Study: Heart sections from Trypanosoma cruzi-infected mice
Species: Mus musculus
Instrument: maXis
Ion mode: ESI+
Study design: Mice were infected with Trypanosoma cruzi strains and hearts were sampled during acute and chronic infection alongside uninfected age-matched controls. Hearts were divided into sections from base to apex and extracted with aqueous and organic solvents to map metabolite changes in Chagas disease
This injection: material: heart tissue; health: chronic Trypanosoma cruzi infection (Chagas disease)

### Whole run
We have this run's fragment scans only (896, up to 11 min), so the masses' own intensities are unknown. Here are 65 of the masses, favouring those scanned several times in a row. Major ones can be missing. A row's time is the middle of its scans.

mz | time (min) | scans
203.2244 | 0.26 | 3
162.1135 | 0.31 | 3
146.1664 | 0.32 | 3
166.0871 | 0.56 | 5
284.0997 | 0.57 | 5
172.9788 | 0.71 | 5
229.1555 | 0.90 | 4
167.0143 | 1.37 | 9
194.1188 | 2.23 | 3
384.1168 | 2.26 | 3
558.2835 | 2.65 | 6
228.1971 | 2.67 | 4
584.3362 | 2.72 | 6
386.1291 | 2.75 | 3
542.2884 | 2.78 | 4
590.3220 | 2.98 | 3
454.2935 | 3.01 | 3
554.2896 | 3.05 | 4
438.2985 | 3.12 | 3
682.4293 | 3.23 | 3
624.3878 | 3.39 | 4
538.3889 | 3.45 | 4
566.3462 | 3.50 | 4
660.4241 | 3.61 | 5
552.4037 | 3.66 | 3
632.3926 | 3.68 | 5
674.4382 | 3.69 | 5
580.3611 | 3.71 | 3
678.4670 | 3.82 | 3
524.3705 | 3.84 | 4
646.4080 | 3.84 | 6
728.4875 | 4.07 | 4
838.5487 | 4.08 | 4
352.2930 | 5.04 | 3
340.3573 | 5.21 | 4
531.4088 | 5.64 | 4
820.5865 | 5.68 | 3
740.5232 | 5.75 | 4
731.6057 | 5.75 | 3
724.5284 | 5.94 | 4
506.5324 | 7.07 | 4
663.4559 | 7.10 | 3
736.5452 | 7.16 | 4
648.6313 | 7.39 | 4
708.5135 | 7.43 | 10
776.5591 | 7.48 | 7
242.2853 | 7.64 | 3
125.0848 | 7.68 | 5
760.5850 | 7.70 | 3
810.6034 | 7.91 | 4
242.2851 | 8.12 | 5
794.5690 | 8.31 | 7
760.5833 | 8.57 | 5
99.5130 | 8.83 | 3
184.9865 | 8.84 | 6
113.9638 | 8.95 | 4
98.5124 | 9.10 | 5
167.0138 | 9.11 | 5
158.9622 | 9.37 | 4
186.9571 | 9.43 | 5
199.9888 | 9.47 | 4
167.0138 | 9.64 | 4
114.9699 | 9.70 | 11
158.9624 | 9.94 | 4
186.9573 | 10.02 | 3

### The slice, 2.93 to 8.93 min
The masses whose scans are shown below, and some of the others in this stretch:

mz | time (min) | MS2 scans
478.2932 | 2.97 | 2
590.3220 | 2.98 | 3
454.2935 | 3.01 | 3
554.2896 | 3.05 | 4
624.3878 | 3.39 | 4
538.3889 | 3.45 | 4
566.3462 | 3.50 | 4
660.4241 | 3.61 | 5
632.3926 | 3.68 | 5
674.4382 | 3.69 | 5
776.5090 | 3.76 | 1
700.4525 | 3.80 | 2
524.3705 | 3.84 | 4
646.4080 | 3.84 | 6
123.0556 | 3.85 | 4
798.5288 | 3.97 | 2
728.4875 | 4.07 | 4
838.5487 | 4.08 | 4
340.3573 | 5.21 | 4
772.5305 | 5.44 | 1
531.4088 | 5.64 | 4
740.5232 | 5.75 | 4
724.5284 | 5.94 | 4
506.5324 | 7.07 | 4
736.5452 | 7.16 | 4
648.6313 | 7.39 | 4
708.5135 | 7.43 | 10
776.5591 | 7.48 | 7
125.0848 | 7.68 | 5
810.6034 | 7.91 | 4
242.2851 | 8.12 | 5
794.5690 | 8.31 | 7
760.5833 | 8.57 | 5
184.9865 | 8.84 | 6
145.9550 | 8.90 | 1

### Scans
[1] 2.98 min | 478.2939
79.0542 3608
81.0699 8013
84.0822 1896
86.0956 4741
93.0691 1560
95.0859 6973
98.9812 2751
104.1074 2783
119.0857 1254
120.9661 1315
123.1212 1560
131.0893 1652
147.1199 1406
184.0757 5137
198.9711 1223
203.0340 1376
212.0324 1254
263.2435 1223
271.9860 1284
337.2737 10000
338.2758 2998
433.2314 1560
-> Best ion formula, uncertain: C23H45NO7P+. Confidence 0.79. Likely class: Glycerophospholipids.
Peak formulas, by exact mass: 79.0542 C6H7+; 81.0699 C6H9+; 84.0822 C5H10N+; 86.0956 C5H12N+; 93.0691 C7H9+; 95.0859 C7H11+; 104.1074 C5H14NO+; 119.0857 C9H11+; 337.2737 C21H37O3+; 433.2314 C21H38O7P+ (loss of C2H7N)

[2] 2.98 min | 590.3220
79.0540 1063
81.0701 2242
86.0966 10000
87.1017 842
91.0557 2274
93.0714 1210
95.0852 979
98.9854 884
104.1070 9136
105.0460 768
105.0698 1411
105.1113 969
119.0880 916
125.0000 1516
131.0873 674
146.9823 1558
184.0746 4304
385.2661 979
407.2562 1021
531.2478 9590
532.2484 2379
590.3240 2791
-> Tentatively the lipid LPC 22:6 (C30H50NO7P, [M+Na]+). Confidence 0.66.
Peak formulas, by exact mass: 79.0540 C6H7+; 81.0701 C6H9+; 86.0966 C5H12N+; 91.0557 C7H7+; 93.0714 C7H9+; 95.0852 C7H11+; 104.1070 C5H14NO+; 105.0698 C8H9+; 131.0873 C10H11+; 146.9823 C2H5NaO4P+; 531.2478 C27H41NaO7P+ (loss of C3H9N); 590.3240 C30H50NNaO7P+ (precursor)

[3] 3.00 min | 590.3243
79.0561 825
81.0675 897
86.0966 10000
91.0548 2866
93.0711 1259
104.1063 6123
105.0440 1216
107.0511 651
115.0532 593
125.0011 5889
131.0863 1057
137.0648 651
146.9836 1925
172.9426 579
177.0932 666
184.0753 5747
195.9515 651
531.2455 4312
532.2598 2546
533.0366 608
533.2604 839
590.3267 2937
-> Tentatively the lipid LPC 22:6 (C30H50NO7P, [M+Na]+). A better scan would help confirm this. Confidence 0.66.
Peak formulas, by exact mass: 79.0561 C6H7+; 86.0966 C5H12N+; 91.0548 C7H7+; 93.0711 C7H9+; 104.1063 C5H14NO+; 107.0511 C7H7O+; 131.0863 C10H11+; 177.0932 C11H13O2+; 531.2455 C27H41NaO7P+ (loss of C3H9N); 590.3267 C30H50NNaO7P+ (precursor)

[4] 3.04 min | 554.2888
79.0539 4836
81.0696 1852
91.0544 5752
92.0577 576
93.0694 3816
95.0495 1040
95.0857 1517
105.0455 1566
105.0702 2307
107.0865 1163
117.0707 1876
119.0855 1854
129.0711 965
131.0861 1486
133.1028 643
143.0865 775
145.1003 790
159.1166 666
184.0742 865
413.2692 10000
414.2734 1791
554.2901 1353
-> Losses from the precursor: C2H8NO4P to 413.2692. By mass alone: 107.0865 C8H11+. Candidate ion formulas, none certain: C35H40NO5+, score 0.12. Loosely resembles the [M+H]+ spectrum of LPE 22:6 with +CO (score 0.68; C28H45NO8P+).

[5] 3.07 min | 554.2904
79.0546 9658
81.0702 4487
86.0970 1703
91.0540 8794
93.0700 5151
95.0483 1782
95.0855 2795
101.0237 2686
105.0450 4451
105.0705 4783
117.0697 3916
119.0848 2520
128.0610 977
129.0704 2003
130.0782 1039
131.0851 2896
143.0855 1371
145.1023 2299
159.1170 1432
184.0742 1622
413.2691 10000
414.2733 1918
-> Losses from the precursor: C2H8NO4P to 413.2691. By mass alone: 86.0970 C5H12N+. Candidate ion formulas, none certain: C35H40NO5+, score 0.23.

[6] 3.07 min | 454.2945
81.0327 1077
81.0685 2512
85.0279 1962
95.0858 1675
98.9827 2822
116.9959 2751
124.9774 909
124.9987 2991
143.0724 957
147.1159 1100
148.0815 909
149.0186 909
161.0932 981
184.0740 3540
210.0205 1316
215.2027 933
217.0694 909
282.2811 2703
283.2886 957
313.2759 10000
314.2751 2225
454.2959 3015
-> Best ion formula, uncertain: C21H45NO7P+. Confidence 0.58. Likely class: Glycerophospholipids.
Peak formulas, by exact mass: 81.0327 C5H5O+; 81.0685 C6H9+; 85.0279 C4H5O2+; 95.0858 C7H11+; 98.9827 H4O4P+; 147.1159 C11H15+; 215.2027 C13H27O2+; 282.2811 C18H36NO+; 313.2759 C19H37O3+; 454.2959 C21H45NO7P+ (precursor)

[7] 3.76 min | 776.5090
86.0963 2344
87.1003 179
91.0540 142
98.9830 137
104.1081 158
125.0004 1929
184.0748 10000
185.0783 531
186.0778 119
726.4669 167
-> Best ion formula, uncertain: C40H75NO11P+. Confidence 0.64. Likely class: Glycerophospholipids.
Peak formulas, by exact mass: 86.0963 C5H12N+
Ranked candidates for C40H74NO11P [M+H]+: 0.07 CCCCCCCCCCCCCC(=O)OCC(COP(=O)([O-])OCC[N+](C)(C)C)OC(=O)CC=CCC1C(O)CC(O)C1C=CC(O)CCCCC; 0.05 CCCCCCCCCCCCCC(=O)OC(COC(=O)CC=CCC1C(O)CC(O)C1C=CC(O)CCCCC)COP(=O)([O-])OCC[N+](C)(C)C; 0.88 other

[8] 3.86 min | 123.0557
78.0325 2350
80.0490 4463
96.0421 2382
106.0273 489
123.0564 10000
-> Best structure, with high confidence: Nicotinamide, NC(=O)c1cccnc1 (C6H6N2O, [M+H]+). Confidence 0.90. Likely class: Pyridines and derivatives.
Peak formulas, by exact mass: 78.0325 C5H4N+ (loss of CH3NO); 80.0490 C5H6N+ (loss of HNCO); 106.0273 C6H4NO+ (loss of NH3); 123.0564 C6H7N2O+ (precursor)
Ranked candidates for C6H6N2O [M+H]+: 0.90 Nicotinamide, NC(=O)c1cccnc1; 0.10 other

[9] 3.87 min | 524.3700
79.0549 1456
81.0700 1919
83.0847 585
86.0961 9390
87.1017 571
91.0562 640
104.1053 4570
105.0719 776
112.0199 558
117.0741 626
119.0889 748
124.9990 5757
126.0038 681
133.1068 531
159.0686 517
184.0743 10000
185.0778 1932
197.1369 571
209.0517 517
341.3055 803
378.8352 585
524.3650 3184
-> The ion is C26H55NO7P+. Confidence 1.00. Likely class: Glycerophospholipids.
Peak formulas, by exact mass: 79.0549 C6H7+; 81.0700 C6H9+; 83.0847 C6H11+; 86.0961 C5H12N+; 104.1053 C5H14NO+; 341.3055 C21H41O3+

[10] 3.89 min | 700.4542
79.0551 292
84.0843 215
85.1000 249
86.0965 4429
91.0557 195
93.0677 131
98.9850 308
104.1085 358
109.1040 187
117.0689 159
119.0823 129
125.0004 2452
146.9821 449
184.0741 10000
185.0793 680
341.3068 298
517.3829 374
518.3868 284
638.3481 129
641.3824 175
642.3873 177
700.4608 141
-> The ion is C35H68NNaO9P+. Confidence 0.94. Likely class: Glycerophospholipids. This ion alone may not settle the call.
Peak formulas, by exact mass: 86.0965 C5H12N+; 146.9821 C2H5NaO4P+; 700.4608 C35H68NNaO9P+ (precursor)

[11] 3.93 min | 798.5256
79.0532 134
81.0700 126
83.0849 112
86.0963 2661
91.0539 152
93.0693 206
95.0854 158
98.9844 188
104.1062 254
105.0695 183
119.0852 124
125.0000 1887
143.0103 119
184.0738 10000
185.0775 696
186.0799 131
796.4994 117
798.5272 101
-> Best ion formula, uncertain: C41H78NNaO10P+. This ion alone may not settle the call. Confidence 0.70.
Peak formulas, by exact mass: 86.0963 C5H12N+; 798.5272 C41H78NNaO10P+ (precursor)

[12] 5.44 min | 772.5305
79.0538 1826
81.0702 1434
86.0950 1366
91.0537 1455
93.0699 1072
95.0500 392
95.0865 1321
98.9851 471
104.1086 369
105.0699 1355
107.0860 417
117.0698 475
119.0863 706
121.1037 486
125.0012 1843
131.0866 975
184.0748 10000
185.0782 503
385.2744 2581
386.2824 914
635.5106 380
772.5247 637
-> Best ion formula, uncertain: C45H75NO7P+. This ion alone may not settle the call. Confidence 0.61.
Peak formulas, by exact mass: 79.0538 C6H7+; 81.0702 C6H9+; 86.0950 C5H12N+; 91.0537 C7H7+; 93.0699 C7H9+; 95.0865 C7H11+; 98.9851 H4O4P+; 105.0699 C8H9+; 107.0860 C8H11+; 117.0698 C9H9+; 119.0863 C9H11+; 131.0866 C10H11+; 772.5247 C45H75NO7P+ (precursor)

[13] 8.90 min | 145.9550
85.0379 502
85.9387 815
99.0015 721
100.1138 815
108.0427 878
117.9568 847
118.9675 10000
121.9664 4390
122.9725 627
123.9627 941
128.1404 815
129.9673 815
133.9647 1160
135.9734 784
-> Not annotated.

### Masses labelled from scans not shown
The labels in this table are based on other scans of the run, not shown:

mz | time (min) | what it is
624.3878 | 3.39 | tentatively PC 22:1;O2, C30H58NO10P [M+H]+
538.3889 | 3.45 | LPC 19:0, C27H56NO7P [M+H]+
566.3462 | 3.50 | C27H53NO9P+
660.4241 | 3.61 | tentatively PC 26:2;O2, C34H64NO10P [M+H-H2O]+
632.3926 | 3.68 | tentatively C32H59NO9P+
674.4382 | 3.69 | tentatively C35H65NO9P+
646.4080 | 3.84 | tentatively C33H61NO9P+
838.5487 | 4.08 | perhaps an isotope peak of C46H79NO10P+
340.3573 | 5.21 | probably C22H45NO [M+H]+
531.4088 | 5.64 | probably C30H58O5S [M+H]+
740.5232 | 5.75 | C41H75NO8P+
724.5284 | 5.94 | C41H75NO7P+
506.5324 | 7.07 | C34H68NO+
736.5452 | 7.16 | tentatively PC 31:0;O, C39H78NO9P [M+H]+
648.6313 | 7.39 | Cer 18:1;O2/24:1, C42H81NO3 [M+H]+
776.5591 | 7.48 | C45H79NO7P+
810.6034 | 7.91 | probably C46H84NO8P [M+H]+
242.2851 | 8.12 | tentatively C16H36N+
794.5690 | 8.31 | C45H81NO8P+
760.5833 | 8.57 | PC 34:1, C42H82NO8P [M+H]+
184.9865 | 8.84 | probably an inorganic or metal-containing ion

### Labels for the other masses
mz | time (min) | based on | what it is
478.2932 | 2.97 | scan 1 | tentatively C23H45NO7P+
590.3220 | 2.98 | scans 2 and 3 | tentatively LPC 22:6, C30H50NO7P [M+Na]+
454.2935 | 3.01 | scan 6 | tentatively C21H45NO7P+
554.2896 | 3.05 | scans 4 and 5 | unlabelled
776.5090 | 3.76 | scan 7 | tentatively C40H75NO11P+
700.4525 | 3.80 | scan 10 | probably C35H68NNaO9P+
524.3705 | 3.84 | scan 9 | C26H55NO7P+
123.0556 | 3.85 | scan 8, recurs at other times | Nicotinamide, C6H6N2O [M+H]+ (perhaps background, or a peak's tail)
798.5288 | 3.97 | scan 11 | tentatively C41H78NNaO10P+
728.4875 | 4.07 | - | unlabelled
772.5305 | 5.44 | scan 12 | tentatively C45H75NO7P+
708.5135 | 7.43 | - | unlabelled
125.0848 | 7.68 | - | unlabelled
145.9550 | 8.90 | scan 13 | unlabelled